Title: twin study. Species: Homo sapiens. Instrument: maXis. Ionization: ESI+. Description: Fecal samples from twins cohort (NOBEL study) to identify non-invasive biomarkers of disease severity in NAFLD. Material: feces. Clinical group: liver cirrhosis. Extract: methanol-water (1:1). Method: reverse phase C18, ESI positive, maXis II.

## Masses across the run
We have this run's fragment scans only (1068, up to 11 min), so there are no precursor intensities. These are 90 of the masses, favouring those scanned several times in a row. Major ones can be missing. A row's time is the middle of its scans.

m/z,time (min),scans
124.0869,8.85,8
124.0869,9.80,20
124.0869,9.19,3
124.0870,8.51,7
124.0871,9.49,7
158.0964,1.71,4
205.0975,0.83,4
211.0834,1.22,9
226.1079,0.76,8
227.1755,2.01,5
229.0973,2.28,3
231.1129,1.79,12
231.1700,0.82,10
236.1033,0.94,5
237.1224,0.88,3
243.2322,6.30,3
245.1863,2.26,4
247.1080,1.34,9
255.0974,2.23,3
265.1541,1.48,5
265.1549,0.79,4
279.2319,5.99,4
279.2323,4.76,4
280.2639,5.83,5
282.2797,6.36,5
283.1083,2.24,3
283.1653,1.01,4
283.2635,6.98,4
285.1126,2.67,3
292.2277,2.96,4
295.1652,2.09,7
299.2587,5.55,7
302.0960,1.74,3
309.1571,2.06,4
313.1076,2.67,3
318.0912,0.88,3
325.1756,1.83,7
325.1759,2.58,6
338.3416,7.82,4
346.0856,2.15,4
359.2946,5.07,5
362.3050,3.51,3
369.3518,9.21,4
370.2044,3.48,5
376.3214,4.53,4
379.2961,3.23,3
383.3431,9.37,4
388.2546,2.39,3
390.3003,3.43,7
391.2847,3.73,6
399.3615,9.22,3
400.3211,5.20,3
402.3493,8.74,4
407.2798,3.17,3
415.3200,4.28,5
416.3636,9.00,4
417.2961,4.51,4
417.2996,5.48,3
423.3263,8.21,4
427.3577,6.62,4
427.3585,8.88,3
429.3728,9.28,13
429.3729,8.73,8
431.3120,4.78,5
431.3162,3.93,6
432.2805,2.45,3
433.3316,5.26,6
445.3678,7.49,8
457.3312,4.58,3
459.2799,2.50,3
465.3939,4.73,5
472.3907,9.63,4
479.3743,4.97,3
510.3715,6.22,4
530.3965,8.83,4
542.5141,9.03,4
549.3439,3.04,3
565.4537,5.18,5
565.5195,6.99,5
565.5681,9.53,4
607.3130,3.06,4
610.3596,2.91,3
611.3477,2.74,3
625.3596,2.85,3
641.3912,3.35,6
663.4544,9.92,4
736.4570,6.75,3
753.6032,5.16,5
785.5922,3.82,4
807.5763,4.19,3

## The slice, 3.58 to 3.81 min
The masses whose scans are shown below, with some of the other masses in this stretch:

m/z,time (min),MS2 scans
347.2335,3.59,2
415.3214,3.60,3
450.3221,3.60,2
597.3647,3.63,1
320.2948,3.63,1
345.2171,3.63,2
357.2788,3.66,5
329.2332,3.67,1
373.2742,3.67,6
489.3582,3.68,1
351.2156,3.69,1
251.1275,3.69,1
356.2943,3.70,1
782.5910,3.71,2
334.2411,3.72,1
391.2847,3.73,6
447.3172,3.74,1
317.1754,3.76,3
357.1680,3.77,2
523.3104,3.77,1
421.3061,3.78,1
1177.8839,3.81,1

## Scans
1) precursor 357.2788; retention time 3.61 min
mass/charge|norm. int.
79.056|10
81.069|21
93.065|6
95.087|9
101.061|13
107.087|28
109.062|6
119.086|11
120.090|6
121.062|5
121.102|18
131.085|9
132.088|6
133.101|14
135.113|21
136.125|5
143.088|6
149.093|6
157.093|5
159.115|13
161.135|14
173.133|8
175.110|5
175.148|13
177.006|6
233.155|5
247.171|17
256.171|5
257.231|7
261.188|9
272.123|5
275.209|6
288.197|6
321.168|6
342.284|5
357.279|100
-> Tentative composition C24H37O2+.

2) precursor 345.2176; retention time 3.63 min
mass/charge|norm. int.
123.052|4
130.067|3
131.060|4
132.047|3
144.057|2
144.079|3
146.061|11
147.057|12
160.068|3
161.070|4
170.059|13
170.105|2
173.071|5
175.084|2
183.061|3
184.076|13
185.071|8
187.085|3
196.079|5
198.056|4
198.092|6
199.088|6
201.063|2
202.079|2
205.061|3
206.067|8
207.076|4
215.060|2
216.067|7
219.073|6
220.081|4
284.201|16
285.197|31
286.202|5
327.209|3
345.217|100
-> Losses from the precursor: C2H4O2 to 285.197. Ranked ion formulas (unconfirmed): C20H29N2O3+, score 0.83. The first would be C20H28N2O3 as [M+H]+. If C20H29N2O3+: fragment formulas: 285.197 C18H25N2O+, 284.201 C19H26NO+, 207.076 C10H11N2O3+, 205.061 C10H9N2O3+, 198.092 C13H12NO+, 185.071 C11H9N2O+, 184.076 C12H10NO+, 173.071 C10H9N2O+, 170.059 C11H8NO+, 161.070 C9H9N2O+, 131.060 C8H7N2+.

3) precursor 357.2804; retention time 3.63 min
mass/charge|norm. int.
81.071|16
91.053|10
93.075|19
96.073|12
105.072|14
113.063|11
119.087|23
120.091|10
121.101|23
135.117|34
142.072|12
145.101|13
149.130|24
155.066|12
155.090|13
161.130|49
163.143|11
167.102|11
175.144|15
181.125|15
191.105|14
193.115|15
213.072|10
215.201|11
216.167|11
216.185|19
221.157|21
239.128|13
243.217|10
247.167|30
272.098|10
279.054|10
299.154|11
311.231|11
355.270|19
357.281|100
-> Low-mass fragments fit 145.101 C11H13+, 135.117 C10H15+, 121.101 C9H13+.

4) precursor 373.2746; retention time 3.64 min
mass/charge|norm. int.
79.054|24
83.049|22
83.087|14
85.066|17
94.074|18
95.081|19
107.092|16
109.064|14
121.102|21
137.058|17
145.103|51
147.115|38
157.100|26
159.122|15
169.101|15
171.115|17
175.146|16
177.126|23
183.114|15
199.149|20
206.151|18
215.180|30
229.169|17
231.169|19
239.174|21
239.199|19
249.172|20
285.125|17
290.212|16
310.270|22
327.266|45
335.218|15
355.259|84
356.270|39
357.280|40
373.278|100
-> Low-mass fragments fit 169.101 C13H13+, 85.066 C5H9O+, 83.049 C5H7O+, 79.054 C6H7+.

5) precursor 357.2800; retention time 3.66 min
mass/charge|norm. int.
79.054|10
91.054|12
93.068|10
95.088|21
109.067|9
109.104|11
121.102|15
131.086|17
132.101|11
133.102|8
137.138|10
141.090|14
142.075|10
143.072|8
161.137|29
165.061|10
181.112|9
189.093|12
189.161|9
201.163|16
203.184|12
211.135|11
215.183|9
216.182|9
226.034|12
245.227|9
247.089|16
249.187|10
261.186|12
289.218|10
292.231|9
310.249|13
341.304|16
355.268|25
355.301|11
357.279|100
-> Tentative composition C24H37O2+.

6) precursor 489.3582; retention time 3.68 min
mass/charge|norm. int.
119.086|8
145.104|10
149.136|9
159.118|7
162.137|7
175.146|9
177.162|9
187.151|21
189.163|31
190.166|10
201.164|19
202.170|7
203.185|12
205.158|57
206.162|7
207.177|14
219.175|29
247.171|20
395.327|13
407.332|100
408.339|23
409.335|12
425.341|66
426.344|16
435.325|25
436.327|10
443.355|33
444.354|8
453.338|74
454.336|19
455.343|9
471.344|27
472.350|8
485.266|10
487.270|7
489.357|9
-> Likely formula C30H48O5 ([M+H]+, ion C30H49O5+). Estimated probability 0.93. Likely class: Prenol lipids.
Fragment ions: 489.357 C30H49O5+ (precursor) | 453.338 C30H45O3+ (2 H2O lost) | 435.325 C30H43O2+ (3 H2O lost) | 425.341 C29H45O2+ (CH2O2 + H2O lost) | 408.339 C29H44O+• | 407.332 C29H43O+ | 219.175 C15H23O+ | 205.158 C14H21O+ | 201.164 C15H21+ | 189.163 C14H21+ | 159.118 C12H15+ | 119.086 C9H11+
Ranked candidates for C30H48O5 [M+H]+: euscaphic acid, CC1CCC2(C(=O)O)CCC3(C)C(=CCC4C5(C)CC(O)C(O)C(C)(C)C5CCC43C)C2C1(C)O, p=0.08 | bayogenin, CC1(C)CCC2(C(=O)O)CCC3(C)C(=CCC4C5(C)CC(O)C(O)C(C)(CO)C5CCC43C)C2C1, p=0.06 | Asiatic Acid, CC1CCC2(C(=O)O)CCC3(C)C(=CCC4C5(C)CC(O)C(O)C(C)(CO)C5CCC43C)C2C1C, p=0.06 | Madasiatic acid, CC1CCC2(C(=O)O)CCC3(C)C(=CCC4C5(C)CC(O)C(O)C(C)(C)C5C(O)CC43C)C2C1C, p=0.06 | other, p=0.74

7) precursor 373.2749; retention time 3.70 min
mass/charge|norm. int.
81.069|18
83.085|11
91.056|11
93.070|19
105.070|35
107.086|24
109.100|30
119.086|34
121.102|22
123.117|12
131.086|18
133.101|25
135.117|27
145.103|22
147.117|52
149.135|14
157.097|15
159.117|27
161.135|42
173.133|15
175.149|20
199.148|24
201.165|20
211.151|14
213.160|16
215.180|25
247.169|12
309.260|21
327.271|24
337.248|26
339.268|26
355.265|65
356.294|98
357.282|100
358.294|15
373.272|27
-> Ion formula C24H37O3+; adduct and structure open. Estimated probability 0.98. Likely class: Steroids and steroid derivatives. Possibly formed in the source.
Fragment ions: 373.272 C24H37O3+ (precursor) | 355.265 C24H35O2+ (H2O lost) | 247.169 C16H23O2+ (C8H14O lost) | 215.180 C16H23+ (C8H14O3 lost) | 201.165 C15H21+ (C9H16O3 lost) | 199.148 C15H19+ (C9H18O3 lost) | 175.149 C13H19+ (C11H18O3 lost) | 173.133 C13H17+ | 159.117 C12H15+ | 147.117 C11H15+ | 135.117 C10H15+ | 133.101 C10H13+ | 131.086 C10H11+ | 123.117 C9H15+ | 121.102 C9H13+ | 119.086 C9H11+ | 109.100 C8H13+ | 107.086 C8H11+ | 105.070 C8H9+ | 93.070 C7H9+ | 81.069 C6H9+

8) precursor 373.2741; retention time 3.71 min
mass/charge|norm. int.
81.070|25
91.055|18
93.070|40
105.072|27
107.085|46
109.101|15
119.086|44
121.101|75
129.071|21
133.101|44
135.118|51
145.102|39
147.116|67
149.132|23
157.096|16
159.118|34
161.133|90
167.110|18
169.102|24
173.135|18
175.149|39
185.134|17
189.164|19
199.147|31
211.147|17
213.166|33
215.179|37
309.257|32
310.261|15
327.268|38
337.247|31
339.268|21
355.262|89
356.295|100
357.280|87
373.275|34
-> Ion formula C24H37O3+; adduct and structure open. Estimated probability 0.99. Likely class: Steroids and steroid derivatives. Possibly formed in the source.
Fragment ions: 373.275 C24H37O3+ (precursor) | 355.262 C24H35O2+ (H2O lost) | 327.268 C23H35O+ (CH2O2 lost) | 309.257 C23H33+ (CH2O2 + H2O lost) | 215.179 C16H23+ (C8H14O3 lost) | 189.164 C14H21+ (C10H16O3 lost) | 175.149 C13H19+ (C11H18O3 lost) | 169.102 C13H13+ | 161.133 C12H17+ | 159.118 C12H15+ | 149.132 C11H17+ | 147.116 C11H15+ | 135.118 C10H15+ | 133.101 C10H13+ | 129.071 C10H9+ | 121.101 C9H13+ | 119.086 C9H11+ | 109.101 C8H13+ | 107.085 C8H11+ | 93.070 C7H9+ | 91.055 C7H7+ | 81.070 C6H9+

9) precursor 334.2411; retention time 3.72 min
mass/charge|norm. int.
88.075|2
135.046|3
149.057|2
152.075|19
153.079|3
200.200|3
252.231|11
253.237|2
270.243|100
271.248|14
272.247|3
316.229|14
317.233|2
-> Likely formula C17H35NO3S ([M+H]+, ion C17H36NO3S+). Estimated probability 0.92.
Fragment ions: 316.229 C17H34NO2S+ (H2O lost) | 270.243 C16H32NO2+ (CH4OS lost) | 252.231 C16H30NO+ | 152.075 C5H14NO2S+ (C12H22O lost)
Ranked candidates for C17H35NO3S [M+H]+: CCCCCCCCCCCC(=O)NC(CO)CCS(C)=O (in silico), p=0.19 | other, p=0.81

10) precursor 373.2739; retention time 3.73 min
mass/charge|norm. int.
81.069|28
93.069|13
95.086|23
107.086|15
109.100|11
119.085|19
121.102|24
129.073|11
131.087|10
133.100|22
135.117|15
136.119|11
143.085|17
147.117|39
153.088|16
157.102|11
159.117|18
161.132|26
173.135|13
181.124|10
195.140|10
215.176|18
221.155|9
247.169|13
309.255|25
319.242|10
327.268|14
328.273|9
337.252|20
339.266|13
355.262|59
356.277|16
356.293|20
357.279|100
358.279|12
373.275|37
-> Ion formula C24H37O3+; adduct and structure open. Possibly formed in the source. Estimated probability 1.00.
Fragment ions: 373.275 C24H37O3+ (precursor) | 355.262 C24H35O2+ (H2O lost) | 337.252 C24H33O+ (2 H2O lost) | 327.268 C23H35O+ (CH2O2 lost) | 319.242 C24H31+ (3 H2O lost) | 247.169 C16H23O2+ (C8H14O lost) | 221.155 C14H21O2+ (C10H16O lost) | 161.132 C12H17+ | 159.117 C12H15+ | 157.102 C12H13+ | 147.117 C11H15+ | 143.085 C11H11+ | 135.117 C10H15+ | 131.087 C10H11+ | 121.102 C9H13+ | 119.085 C9H11+ | 107.086 C8H11+ | 95.086 C7H11+ | 93.069 C7H9+ | 81.069 C6H9+

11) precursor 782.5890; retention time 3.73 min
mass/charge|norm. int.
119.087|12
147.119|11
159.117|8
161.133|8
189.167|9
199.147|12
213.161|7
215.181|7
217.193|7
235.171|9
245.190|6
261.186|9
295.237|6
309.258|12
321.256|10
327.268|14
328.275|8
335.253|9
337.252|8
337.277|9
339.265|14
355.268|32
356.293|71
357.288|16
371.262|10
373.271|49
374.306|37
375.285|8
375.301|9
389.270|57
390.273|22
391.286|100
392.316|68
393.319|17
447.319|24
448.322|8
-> Likely formula C48H79NO7 ([M+H]+, ion C48H80NO7+). Estimated probability 0.78. Likely class: Steroids and steroid derivatives.
Fragment ions: 392.316 C24H42NO3+ | 391.286 C24H39O4+ | 389.270 C24H37O4+ | 374.306 C24H40NO2+ | 356.293 C24H38NO+ | 337.252 C24H33O+ | 327.268 C23H35O+ | 321.256 C24H33+ | 309.258 C23H33+ | 261.186 C17H25O2+ | 245.190 C17H25O+ | 215.181 C16H23+ | 199.147 C15H19+ | 161.133 C12H17+ | 159.117 C12H15+ | 119.087 C9H11+

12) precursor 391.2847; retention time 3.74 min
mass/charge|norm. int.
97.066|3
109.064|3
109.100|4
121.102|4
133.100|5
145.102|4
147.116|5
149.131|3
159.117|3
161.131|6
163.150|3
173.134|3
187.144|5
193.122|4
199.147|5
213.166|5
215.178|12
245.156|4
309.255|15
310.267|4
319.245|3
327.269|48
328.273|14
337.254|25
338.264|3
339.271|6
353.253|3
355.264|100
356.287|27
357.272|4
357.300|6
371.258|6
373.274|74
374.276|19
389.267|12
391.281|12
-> Ion formula C24H39O4+; adduct and structure open. Estimated probability 0.95. Likely class: Steroids and steroid derivatives. This scan alone may not settle the call.
Fragment ions: 391.281 C24H39O4+ (precursor) | 373.274 C24H37O3+ (H2O lost) | 355.264 C24H35O2+ (2 H2O lost) | 337.254 C24H33O+ (3 H2O lost) | 327.269 C23H35O+ (CH2O2 + H2O lost) | 145.102 C11H13+ | 109.100 C8H13+
Ranked candidates for C24H38O4 [M+H]+: 12-Ketolithocholic acid, CC(CCC(=O)O)C1CCC2C3CCC4CC(O)CCC4(C)C3CC(=O)C12C, p=0.07 | 3beta-Hydroxy-11-oxo-5beta-cholan-24-oic Acid, CC(CCC(=O)O)C1CCC2C3CCC4CC(O)CCC4(C)C3C(=O)CC12C, p=0.05 | other, p=0.88

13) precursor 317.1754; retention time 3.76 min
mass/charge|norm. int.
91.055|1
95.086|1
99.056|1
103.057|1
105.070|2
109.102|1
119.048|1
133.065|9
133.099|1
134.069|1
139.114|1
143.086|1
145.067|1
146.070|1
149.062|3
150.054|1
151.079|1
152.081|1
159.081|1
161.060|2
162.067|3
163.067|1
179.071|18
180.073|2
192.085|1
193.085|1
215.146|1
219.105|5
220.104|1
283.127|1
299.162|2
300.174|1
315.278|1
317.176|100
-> Ion formula C19H25O4+; adduct and structure open. This scan alone may not settle the call. Estimated probability 0.91.
Fragment ions: 317.176 C19H25O4+ (precursor) | 179.071 C10H11O3+ (C9H14O lost) | 161.060 C10H9O2+ (C9H16O2 lost) | 133.065 C9H9O+ (C10H16O3 lost) | 109.102 C8H13+ | 105.070 C8H9+

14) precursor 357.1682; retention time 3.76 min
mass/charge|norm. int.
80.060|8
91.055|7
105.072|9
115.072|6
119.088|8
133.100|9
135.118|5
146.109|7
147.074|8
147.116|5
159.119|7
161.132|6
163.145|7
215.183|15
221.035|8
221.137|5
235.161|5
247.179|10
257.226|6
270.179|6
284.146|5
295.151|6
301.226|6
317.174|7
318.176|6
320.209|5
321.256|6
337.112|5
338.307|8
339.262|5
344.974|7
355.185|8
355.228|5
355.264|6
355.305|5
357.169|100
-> Tentative composition C19H26NaO5+. This scan alone may not settle the call.

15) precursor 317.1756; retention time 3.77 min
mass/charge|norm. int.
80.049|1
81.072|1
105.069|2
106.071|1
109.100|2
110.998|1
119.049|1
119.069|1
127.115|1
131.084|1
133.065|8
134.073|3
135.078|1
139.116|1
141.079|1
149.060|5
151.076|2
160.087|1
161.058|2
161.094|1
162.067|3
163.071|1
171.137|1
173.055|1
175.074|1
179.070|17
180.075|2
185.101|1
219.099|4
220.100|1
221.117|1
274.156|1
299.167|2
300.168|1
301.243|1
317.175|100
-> Likely formula C19H24O4 ([M+H]+, ion C19H25O4+). This scan alone may not settle the call. Estimated probability 0.72.
Fragment ions: 317.175 C19H25O4+ (precursor) | 179.070 C10H11O3+ (C9H14O lost) | 175.074 C11H11O2+ (C8H14O2 lost) | 162.067 C10H10O2+• | 151.076 C9H11O2+ (C10H14O2 lost) | 149.060 C9H9O2+ (C10H16O2 lost) | 134.073 C9H10O+• | 133.065 C9H9O+ (C10H16O3 lost) | 119.049 C8H7O+ (C11H18O3 lost) | 105.069 C8H9+

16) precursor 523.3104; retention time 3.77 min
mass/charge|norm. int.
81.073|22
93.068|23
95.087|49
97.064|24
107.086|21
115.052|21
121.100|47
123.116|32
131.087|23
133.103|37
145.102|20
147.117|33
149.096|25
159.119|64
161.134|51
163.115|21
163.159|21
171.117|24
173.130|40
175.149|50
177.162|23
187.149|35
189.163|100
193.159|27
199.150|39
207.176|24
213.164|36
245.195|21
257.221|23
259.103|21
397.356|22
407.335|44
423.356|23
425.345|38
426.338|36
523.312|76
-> Low-mass fragments fit 171.117 C13H15+, 149.096 C10H13O+, 147.117 C11H15+, 123.116 C9H15+, 107.086 C8H11+.

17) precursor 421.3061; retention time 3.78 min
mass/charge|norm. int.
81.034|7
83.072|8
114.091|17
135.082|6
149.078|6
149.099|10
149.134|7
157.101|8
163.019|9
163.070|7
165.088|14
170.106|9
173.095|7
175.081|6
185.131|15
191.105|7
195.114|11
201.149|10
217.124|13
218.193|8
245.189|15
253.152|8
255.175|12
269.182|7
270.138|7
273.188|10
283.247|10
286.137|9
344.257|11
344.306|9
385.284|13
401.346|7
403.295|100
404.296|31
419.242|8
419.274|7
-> Tentative composition C24H41N2O4+. Estimated probability 0.86.
Fragment ions: 403.295 C24H39N2O3+ (H2O lost) | 385.284 C24H37N2O2+ (2 H2O lost) | 201.149 C11H21O3+ | 195.114 C10H15N2O2+ | 165.088 C5H13N2O4+ | 157.101 C12H13+ | 114.091 C6H12NO+ | 81.034 C5H5O+

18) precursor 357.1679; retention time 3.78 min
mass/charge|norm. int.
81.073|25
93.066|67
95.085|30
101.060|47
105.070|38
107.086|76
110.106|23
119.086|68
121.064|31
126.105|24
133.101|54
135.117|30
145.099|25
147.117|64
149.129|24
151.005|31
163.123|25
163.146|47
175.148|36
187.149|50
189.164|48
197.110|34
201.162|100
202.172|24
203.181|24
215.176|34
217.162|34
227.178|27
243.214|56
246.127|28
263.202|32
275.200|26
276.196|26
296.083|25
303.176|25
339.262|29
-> Tentative composition C19H26NaO5+. Estimated probability 0.80.
Fragment ions: 202.172 C15H22+• | 189.164 C14H21+ (C5H5NaO5 lost) | 187.149 C14H19+ (C5H7NaO5 lost) | 175.148 C13H19+ (C6H7NaO5 lost) | 147.117 C11H15+ | 135.117 C10H15+ | 133.101 C10H13+ | 121.064 C8H9O+ | 119.086 C9H11+ | 107.086 C8H11+ | 105.070 C8H9+ | 101.060 C5H9O2+ | 95.085 C7H11+

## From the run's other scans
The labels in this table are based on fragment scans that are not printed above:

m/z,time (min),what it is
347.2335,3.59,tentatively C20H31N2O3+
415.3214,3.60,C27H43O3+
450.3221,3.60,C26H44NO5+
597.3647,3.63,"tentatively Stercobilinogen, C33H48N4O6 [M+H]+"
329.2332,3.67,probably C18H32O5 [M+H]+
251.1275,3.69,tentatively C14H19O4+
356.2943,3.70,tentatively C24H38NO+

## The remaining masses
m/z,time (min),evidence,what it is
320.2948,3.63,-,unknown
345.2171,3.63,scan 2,unknown
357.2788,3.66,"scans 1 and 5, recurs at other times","tentatively C24H37O2+ (perhaps background, or a peak's tail)"
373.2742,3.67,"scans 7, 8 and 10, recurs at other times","C24H37O3+ (perhaps background, or a peak's tail)"
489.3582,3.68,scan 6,probably C30H48O5 [M+H]+
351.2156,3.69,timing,probably [M+Na]+ of the molecule that gives 329.2332 (C18H32O5)
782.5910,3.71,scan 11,probably C48H79NO7 [M+H]+
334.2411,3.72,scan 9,probably C17H35NO3S [M+H]+
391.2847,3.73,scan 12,probably C24H39O4+
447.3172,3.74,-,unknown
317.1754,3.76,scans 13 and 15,probably C19H24O4 [M+H]+
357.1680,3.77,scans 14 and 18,tentatively C19H26NaO5+
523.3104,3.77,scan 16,unknown
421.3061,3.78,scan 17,tentatively C24H41N2O4+
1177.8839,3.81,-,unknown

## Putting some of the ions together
- At 3.67 min, 2 masses probably come from one molecule, C18H32O5: 329.2332 [M+H]+ and 351.2156 [M+Na]+.